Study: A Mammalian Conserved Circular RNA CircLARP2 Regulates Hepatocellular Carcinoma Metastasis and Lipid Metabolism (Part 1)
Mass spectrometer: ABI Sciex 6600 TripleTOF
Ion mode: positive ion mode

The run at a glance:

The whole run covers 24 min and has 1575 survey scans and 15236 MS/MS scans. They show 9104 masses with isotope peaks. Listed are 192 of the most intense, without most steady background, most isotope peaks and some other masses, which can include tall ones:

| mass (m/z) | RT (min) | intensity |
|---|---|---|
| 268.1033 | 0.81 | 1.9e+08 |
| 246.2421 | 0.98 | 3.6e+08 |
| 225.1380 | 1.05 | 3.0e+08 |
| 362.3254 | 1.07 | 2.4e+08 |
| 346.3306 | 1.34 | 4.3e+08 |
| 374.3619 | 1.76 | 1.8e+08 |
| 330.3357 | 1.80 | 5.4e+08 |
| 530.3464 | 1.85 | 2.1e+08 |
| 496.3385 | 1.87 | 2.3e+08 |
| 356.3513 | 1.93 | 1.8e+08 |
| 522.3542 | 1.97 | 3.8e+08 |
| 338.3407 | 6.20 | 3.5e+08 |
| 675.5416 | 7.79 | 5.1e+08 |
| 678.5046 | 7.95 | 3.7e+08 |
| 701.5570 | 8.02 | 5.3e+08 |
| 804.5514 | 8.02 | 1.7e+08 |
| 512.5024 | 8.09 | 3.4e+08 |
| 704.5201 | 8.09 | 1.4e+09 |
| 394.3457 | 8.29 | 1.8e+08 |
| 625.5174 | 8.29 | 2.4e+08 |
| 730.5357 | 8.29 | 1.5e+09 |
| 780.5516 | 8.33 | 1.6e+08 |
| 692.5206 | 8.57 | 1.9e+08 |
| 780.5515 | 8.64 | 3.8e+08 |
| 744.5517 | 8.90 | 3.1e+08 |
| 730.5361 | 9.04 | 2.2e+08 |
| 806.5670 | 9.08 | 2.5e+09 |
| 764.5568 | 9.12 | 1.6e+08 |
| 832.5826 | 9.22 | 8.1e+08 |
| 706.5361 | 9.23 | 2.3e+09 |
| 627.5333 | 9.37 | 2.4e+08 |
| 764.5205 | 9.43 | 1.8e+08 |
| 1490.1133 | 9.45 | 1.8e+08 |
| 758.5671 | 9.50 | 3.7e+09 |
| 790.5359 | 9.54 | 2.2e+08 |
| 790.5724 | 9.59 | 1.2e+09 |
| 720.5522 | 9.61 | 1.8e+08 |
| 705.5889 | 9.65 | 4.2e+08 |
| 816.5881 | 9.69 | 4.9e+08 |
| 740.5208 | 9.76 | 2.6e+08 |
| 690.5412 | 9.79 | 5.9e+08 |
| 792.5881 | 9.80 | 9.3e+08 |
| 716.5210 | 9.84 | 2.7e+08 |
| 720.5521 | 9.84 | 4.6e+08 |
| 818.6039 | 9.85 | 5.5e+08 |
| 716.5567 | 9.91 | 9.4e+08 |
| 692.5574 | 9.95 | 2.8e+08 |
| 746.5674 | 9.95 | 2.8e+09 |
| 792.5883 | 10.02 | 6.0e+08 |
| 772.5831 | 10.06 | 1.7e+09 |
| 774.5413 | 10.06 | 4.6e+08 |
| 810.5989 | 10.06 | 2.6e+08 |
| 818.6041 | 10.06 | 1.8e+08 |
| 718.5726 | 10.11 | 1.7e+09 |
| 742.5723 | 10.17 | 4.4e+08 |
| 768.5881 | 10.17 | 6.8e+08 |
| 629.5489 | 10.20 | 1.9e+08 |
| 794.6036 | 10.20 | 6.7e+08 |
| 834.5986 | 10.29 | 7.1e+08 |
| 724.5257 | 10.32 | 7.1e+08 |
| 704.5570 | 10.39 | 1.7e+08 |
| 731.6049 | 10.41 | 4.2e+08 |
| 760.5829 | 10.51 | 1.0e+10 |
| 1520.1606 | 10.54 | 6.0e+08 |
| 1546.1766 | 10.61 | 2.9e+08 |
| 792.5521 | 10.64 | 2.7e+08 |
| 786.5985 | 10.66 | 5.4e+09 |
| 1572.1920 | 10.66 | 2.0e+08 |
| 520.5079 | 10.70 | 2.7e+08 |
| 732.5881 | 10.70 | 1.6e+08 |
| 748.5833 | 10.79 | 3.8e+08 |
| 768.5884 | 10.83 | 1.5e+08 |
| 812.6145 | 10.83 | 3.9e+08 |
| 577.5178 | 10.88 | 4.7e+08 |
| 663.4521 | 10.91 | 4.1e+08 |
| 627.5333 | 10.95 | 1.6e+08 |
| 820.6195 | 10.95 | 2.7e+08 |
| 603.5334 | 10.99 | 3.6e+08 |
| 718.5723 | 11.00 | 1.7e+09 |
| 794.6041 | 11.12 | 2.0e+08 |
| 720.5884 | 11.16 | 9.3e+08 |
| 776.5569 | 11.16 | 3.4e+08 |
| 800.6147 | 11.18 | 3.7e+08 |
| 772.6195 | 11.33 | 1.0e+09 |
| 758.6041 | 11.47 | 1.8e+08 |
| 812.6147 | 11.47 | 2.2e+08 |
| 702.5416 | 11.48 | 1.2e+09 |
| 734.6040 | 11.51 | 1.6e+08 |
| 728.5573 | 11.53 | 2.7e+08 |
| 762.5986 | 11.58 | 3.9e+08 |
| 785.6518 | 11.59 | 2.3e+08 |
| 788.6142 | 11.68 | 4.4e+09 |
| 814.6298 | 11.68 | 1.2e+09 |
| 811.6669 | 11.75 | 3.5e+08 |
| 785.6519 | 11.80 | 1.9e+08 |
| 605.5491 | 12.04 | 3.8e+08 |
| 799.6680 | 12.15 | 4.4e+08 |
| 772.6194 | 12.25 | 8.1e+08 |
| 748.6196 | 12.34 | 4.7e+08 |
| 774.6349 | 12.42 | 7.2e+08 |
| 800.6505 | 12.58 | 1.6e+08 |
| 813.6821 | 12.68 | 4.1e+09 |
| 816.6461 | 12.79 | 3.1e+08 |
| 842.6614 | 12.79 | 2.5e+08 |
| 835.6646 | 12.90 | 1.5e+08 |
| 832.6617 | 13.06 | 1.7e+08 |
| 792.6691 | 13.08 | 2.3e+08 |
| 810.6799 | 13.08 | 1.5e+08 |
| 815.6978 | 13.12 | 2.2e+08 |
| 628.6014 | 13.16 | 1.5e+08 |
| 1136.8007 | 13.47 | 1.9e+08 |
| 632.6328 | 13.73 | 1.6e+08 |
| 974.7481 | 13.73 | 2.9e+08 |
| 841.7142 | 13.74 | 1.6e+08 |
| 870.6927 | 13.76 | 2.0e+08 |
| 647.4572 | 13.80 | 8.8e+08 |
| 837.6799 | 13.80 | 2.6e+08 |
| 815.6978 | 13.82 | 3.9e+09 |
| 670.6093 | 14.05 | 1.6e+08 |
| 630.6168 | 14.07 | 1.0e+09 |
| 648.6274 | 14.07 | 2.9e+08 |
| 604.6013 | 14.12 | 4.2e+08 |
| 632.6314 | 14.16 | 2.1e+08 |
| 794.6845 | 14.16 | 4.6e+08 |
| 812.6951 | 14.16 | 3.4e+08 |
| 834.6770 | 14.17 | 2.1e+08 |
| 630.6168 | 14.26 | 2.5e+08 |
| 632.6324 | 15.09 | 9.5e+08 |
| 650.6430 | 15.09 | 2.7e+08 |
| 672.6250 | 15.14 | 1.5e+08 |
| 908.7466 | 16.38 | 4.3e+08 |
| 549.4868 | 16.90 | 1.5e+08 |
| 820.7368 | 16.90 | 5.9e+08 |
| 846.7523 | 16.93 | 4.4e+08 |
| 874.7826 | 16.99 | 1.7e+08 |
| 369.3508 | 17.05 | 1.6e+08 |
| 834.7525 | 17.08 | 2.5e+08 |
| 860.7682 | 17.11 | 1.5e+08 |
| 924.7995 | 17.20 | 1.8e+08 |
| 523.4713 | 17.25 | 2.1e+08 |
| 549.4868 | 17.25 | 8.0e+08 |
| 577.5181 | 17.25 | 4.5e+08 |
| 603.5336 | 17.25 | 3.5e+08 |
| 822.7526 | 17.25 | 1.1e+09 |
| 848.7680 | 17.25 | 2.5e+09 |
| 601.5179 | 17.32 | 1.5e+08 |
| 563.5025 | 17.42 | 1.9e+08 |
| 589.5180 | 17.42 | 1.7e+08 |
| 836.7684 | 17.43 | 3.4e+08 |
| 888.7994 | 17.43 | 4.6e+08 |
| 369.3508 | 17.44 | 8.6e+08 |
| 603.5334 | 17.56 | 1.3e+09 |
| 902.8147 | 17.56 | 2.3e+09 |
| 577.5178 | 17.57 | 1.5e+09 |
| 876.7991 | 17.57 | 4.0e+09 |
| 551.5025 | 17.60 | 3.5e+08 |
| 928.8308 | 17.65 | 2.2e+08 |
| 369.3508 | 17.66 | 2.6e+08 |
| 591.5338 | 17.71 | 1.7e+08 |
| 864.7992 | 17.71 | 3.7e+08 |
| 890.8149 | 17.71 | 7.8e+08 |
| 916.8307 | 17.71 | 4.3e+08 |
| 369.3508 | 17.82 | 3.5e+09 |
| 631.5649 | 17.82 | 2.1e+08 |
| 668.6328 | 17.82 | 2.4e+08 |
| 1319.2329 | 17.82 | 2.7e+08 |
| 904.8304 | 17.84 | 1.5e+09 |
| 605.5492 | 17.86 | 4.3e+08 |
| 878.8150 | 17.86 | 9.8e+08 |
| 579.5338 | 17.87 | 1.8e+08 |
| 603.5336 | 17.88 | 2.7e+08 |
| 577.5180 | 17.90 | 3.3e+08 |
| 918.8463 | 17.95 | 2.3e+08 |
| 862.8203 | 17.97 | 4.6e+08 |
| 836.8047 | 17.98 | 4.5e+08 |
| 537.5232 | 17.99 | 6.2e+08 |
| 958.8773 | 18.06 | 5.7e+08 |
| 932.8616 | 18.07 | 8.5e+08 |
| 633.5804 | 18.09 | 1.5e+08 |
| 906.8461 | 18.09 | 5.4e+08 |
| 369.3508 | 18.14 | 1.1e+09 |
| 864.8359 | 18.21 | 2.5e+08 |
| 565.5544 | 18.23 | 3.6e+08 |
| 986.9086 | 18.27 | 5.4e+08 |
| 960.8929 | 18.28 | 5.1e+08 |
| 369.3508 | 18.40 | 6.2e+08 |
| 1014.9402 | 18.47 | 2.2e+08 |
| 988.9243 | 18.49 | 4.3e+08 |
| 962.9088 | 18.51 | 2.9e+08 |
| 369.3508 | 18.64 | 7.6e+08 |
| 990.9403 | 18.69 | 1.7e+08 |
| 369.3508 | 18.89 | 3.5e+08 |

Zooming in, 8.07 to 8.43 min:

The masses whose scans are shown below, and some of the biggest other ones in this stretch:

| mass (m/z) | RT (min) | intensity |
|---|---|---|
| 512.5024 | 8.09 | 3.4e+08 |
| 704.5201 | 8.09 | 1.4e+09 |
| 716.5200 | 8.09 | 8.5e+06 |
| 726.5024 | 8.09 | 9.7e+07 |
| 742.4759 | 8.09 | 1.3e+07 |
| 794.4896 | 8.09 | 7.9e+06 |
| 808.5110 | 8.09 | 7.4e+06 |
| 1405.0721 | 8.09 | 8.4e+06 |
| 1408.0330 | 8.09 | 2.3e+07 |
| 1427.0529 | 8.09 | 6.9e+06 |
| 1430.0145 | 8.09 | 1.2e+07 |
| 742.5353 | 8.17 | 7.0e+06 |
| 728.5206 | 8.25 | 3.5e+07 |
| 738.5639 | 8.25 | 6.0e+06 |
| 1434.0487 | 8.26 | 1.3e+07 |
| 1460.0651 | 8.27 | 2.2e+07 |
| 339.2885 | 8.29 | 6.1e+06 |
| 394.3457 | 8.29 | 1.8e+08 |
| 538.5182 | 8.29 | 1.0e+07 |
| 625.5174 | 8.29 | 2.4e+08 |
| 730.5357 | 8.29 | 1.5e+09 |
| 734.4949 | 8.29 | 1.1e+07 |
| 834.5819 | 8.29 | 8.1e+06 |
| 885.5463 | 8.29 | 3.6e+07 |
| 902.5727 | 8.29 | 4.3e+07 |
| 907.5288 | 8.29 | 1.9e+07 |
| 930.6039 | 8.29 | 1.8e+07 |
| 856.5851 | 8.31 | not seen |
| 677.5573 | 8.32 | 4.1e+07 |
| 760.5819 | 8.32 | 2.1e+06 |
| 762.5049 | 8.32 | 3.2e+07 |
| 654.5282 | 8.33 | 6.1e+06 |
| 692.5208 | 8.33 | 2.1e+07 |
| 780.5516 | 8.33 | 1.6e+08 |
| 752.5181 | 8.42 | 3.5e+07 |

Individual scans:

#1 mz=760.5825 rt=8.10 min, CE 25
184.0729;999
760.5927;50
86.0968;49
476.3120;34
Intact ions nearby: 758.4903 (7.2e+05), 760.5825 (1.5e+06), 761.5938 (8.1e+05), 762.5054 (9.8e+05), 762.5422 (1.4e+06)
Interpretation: phosphatidylcholine; PC 34:1; C42H82NO8P; [M+H]+.
Annotated peaks: 86.0968: C5H12N+; 184.0729: C5H15NO4P+; 760.5927: precursor

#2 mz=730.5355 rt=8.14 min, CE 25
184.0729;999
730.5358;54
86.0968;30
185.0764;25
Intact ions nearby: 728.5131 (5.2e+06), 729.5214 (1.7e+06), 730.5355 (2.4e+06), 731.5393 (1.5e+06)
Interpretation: The ion is C40H77NO8P+. Likely class: Glycerophospholipids.
Annotated peaks: 184.0729: C5H15NO4P+; 730.5358: precursor

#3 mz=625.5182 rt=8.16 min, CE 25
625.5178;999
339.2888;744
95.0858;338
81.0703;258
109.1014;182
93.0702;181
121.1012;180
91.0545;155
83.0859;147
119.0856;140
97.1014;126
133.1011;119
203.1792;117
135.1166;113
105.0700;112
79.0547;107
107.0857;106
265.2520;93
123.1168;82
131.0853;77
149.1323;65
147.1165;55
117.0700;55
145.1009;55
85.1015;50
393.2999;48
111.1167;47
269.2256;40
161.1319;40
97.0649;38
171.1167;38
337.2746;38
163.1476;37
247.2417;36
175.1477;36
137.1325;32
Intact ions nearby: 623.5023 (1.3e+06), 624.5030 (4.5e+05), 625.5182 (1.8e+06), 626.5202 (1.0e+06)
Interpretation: The ion is C41H69O4+. Likely class: Glycerolipids.
Annotated peaks: 79.0547: C6H7+; 81.0703: C6H9+; 83.0859: C6H11+; 85.1015: C6H13+; 91.0545: C7H7+; 93.0702: C7H9+; 95.0858: C7H11+; 97.0649: C6H9O+; 97.1014: C7H13+; 105.0700: C8H9+; 107.0857: C8H11+; 109.1014: C8H13+; 111.1167: C8H15+; 117.0700: C9H9+; 119.0856: C9H11+; 121.1012: C9H13+; 123.1168: C9H15+; 131.0853: C10H11+; 133.1011: C10H13+; 135.1166: C10H15+; 137.1325: C10H17+; 145.1009: C11H13+; 147.1165: C11H15+; 149.1323: C11H17+; 161.1319: C12H17+; 163.1476: C12H19+; 171.1167: C13H15+; 175.1477: C13H19+; 203.1792: C15H23+; 247.2417: C18H31+; 265.2520: C18H33O+; 337.2746: C21H37O3+; 339.2888: C21H39O3+; 393.2999: C24H41O4+; 625.5178: precursor

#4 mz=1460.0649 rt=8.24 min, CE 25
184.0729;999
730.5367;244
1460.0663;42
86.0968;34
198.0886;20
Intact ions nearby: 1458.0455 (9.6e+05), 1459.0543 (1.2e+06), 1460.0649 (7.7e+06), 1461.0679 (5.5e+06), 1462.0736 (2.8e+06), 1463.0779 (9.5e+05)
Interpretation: Probably PC 32:2, C40H76NO8P, as [2M+H]+. This ion alone may not settle the call.
Annotated peaks: 184.0729: C5H15NO4P+; 1460.0663: precursor

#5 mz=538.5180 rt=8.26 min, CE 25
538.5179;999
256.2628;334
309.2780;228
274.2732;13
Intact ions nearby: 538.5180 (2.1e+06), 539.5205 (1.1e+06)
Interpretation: The ion is C34H68NO3+.
Annotated peaks: 256.2628: C16H34NO+; 538.5179: precursor
Candidates for C34H67NO3 [M+H]+, with the chance of each: CCCCCCCCC=CCCCCCCCC(=O)OCCN(CCO)CCCCCCCCCCCC (in silico) 13%; other 87%

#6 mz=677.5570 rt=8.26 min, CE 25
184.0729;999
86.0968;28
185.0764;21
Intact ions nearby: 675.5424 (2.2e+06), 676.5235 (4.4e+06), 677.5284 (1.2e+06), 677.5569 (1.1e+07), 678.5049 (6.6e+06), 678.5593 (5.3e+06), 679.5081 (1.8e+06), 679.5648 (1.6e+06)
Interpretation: Likely formula C37H77N2O6P ([M+H]+, ion C37H78N2O6P+). Likely class: Sphingolipids.
Annotated peaks: 184.0729: C5H15NO4P+

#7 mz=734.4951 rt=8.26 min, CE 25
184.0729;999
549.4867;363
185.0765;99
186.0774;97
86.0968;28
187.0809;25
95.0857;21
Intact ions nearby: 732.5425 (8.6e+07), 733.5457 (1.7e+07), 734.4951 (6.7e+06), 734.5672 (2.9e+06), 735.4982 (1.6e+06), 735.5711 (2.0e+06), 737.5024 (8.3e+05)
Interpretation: [M+H]+ of PS 32:1, C38H72NO10P (rule-based lipid annotation).
Annotated peaks: 549.4867: C35H65O4+

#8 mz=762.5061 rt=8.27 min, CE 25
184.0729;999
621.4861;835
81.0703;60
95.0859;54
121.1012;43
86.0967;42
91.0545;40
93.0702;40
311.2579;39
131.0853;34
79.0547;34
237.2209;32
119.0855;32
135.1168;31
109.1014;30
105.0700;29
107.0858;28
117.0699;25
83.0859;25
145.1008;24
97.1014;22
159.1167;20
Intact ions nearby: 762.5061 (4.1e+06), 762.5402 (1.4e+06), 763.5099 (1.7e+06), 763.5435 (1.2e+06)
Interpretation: The ion is C43H73NO8P+. Likely class: Glycerophospholipids.
Annotated peaks: 81.0703: C6H9+; 86.0967: C5H12N+; 91.0545: C7H7+; 93.0702: C7H9+; 95.0859: C7H11+; 121.1012: C9H13+; 184.0729: C5H15NO4P+

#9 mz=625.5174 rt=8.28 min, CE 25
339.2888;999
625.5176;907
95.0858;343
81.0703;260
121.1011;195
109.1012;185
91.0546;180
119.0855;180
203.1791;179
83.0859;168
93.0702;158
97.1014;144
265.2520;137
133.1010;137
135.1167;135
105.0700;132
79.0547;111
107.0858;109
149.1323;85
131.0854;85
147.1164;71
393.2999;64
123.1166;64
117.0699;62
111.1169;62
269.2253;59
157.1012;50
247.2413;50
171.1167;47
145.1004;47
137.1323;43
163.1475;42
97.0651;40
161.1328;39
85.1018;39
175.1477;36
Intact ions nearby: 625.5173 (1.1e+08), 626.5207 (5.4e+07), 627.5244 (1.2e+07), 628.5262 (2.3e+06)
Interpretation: The ion is C41H69O4+. Likely class: Glycerolipids.
Annotated peaks: 79.0547: C6H7+; 81.0703: C6H9+; 83.0859: C6H11+; 91.0546: C7H7+; 93.0702: C7H9+; 95.0858: C7H11+; 97.1014: C7H13+; 105.0700: C8H9+; 107.0858: C8H11+; 109.1012: C8H13+; 111.1169: C8H15+; 117.0699: C9H9+; 119.0855: C9H11+; 121.1011: C9H13+; 123.1166: C9H15+; 131.0854: C10H11+; 133.1010: C10H13+; 135.1167: C10H15+; 137.1323: C10H17+; 145.1004: C11H13+; 147.1164: C11H15+; 149.1323: C11H17+; 157.1012: C12H13+; 163.1475: C12H19+; 171.1167: C13H15+; 203.1791: C15H23+; 265.2520: C18H33O+; 339.2888: C21H39O3+; 393.2999: C24H41O4+; 625.5176: precursor

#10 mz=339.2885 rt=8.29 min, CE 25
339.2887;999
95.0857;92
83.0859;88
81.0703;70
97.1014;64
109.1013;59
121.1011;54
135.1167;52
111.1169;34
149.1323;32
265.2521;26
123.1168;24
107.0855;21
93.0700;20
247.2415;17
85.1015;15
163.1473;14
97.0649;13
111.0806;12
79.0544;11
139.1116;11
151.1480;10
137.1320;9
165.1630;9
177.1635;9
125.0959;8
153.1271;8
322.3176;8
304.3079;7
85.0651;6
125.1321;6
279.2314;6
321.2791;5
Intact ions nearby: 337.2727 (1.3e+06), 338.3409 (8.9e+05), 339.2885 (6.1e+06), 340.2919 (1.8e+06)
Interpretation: The ion is C21H39O3+. Likely class: Glycerolipids. May be an in-source fragment.
Annotated peaks: 79.0544: C6H7+; 81.0703: C6H9+; 83.0859: C6H11+; 85.0651: C5H9O+; 85.1015: C6H13+; 93.0700: C7H9+; 95.0857: C7H11+; 97.0649: C6H9O+; 97.1014: C7H13+; 107.0855: C8H11+; 109.1013: C8H13+; 111.0806: C7H11O+; 111.1169: C8H15+; 121.1011: C9H13+; 123.1168: C9H15+; 125.0959: C8H13O+; 125.1321: C9H17+; 135.1167: C10H15+; 137.1320: C10H17+; 139.1116: C9H15O+; 149.1323: C11H17+; 151.1480: C11H19+; 153.1271: C10H17O+; 163.1473: C12H19+; 165.1630: C12H21+; 177.1635: C13H21+; 247.2415: C18H31+ loss of C3H8O3; 265.2521: C18H33O+ loss of C3H6O2; 279.2314: C18H31O2+ loss of C3H8O; 321.2791: C21H37O2+ loss of H2O; 339.2887: precursor

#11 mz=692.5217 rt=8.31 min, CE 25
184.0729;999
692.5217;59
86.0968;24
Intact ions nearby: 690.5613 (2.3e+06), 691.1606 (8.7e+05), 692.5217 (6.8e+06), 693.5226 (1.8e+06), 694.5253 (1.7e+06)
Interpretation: Likely formula C37H74NO8P ([M+H]+, ion C37H75NO8P+). Likely class: Glycerophospholipids.
Annotated peaks: 184.0729: C5H15NO4P+; 692.5217: precursor

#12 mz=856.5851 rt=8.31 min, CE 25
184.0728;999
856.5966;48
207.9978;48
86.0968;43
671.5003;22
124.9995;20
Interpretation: phosphatidylcholine; PC 42:9; C50H82NO8P; [M+H]+.
Annotated peaks: 86.0968: C5H12N+; 184.0728: C5H15NO4P+

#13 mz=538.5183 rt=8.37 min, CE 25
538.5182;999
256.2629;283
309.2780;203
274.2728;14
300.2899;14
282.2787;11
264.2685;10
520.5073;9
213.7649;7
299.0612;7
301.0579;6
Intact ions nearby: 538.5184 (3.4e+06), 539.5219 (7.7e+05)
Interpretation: The ion is C34H68NO3+.
Annotated peaks: 256.2629: C16H34NO+; 300.2899: C18H38NO2+; 538.5182: precursor
Candidates for C34H67NO3 [M+H]+, with the chance of each: CCCCCCCCC=CCCCCCCCC(=O)OCCN(CCO)CCCCCCCCCCCC (in silico) 13%; other 87%

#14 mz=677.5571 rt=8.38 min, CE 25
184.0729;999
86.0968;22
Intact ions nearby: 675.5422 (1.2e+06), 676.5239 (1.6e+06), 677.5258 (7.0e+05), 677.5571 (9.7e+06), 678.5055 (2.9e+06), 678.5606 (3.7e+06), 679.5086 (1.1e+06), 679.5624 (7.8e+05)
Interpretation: Likely formula C37H77N2O6P ([M+H]+, ion C37H78N2O6P+). Likely class: Sphingolipids.
Annotated peaks: 184.0729: C5H15NO4P+

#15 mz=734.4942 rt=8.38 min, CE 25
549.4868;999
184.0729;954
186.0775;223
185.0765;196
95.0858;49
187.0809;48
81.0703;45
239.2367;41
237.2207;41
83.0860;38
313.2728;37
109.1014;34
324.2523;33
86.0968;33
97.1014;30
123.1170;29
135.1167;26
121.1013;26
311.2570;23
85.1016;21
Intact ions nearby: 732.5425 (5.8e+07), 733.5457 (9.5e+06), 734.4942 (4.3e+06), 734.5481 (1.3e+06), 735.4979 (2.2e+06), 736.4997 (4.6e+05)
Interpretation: Level 3: PS 32:1 | C38H72NO10P | [M+H]+. Only the total of carbons and double bonds is known.
Annotated peaks: 81.0703: C6H9+; 95.0858: C7H11+; 237.2207: C16H29O+; 239.2367: C16H31O+; 549.4868: C35H65O4+

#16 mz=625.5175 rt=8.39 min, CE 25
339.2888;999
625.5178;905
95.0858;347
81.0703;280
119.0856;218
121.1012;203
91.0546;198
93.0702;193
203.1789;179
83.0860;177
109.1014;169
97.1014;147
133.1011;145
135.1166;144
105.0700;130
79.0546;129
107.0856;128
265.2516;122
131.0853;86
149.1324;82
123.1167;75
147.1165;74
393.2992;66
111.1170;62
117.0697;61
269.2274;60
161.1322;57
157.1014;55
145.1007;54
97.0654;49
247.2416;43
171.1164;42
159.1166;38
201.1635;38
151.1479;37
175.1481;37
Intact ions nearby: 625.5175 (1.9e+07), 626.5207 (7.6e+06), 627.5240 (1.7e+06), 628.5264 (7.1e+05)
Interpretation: The ion is C41H69O4+. Likely class: Glycerolipids.
Annotated peaks: 79.0546: C6H7+; 81.0703: C6H9+; 83.0860: C6H11+; 91.0546: C7H7+; 93.0702: C7H9+; 95.0858: C7H11+; 97.0654: C6H9O+; 97.1014: C7H13+; 105.0700: C8H9+; 107.0856: C8H11+; 109.1014: C8H13+; 111.1170: C8H15+; 117.0697: C9H9+; 119.0856: C9H11+; 121.1012: C9H13+; 123.1167: C9H15+; 131.0853: C10H11+; 133.1011: C10H13+; 135.1166: C10H15+; 145.1007: C11H13+; 147.1165: C11H15+; 149.1324: C11H17+; 157.1014: C12H13+; 161.1322: C12H17+; 171.1164: C13H15+; 203.1789: C15H23+; 247.2416: C18H31+; 269.2274: C20H29+; 339.2888: C21H39O3+; 393.2992: C24H41O4+; 625.5178: precursor

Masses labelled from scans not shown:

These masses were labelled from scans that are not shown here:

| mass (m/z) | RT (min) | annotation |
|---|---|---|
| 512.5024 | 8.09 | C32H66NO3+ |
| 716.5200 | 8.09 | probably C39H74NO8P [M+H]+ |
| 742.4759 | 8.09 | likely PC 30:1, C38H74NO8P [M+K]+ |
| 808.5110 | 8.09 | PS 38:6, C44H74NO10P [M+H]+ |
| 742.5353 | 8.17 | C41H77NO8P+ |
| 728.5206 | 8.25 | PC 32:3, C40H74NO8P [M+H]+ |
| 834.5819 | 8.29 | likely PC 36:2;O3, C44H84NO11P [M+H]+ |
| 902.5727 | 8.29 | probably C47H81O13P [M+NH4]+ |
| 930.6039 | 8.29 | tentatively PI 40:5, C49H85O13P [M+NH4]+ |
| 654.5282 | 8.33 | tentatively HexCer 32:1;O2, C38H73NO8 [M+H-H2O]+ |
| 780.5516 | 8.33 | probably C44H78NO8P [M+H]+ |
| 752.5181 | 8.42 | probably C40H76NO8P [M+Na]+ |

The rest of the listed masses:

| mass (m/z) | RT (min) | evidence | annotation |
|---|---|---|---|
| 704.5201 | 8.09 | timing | probably [M+H]+ of the molecule that gives 742.4759 (likely PC 30:1) |
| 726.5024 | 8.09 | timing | probably [M+Na]+ of the molecule that gives 742.4759 (likely PC 30:1) |
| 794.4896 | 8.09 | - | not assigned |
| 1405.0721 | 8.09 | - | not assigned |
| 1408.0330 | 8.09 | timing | probably [2M+H]+ of the molecule that gives 742.4759 (likely PC 30:1) |
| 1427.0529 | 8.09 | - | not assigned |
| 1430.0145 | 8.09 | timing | probably [2M+Na]+ of the molecule that gives 742.4759 (likely PC 30:1) |
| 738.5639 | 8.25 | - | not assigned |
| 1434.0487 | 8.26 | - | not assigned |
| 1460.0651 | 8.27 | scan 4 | likely PC 32:2, C40H76NO8P [2M+H]+ |
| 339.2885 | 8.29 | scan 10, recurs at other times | C21H39O3+ (perhaps background, or a peak's tail) |
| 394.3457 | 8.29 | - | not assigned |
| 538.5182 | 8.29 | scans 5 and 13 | C34H68NO3+ |
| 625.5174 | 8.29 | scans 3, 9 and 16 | C41H69O4+ |
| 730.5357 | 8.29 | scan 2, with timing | probably [M+H]+ of the molecule that gives 1460.0651 (likely PC 32:2) |
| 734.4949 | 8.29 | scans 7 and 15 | PS 32:1, C38H72NO10P [M+H]+ |
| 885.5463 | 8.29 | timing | probably [M+H]+ of the molecule that gives 902.5727 (C47H81O13P) |
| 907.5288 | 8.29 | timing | probably [M+Na]+ of the molecule that gives 902.5727 (C47H81O13P) |
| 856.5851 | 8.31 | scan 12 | PC 42:9, C50H82NO8P [M+H]+ (not in the survey scan, so doubtful) |
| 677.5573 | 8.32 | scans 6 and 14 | probably C37H77N2O6P [M+H]+ |
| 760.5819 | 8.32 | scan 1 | PC 34:1, C42H82NO8P [M+H]+ |
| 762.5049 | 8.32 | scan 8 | C43H73NO8P+ |
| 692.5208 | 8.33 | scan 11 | probably C37H74NO8P [M+H]+ |

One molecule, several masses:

- At 8.09 min, 5 masses probably come from one molecule, likely PC 30:1 (C38H74NO8P): 742.4759 [M+K]+, 704.5201 [M+H]+, 726.5024 [M+Na]+, 1408.0330 [2M+H]+ and 1430.0145 [2M+Na]+.
- At 8.27 min, 2 masses probably come from one molecule, likely PC 32:2 (C40H76NO8P): 1460.0651 [2M+H]+ and 730.5357 [M+H]+.
- At 8.29 min, 3 masses probably come from one molecule, C47H81O13P: 902.5727 [M+NH4]+, 885.5463 [M+H]+ and 907.5288 [M+Na]+.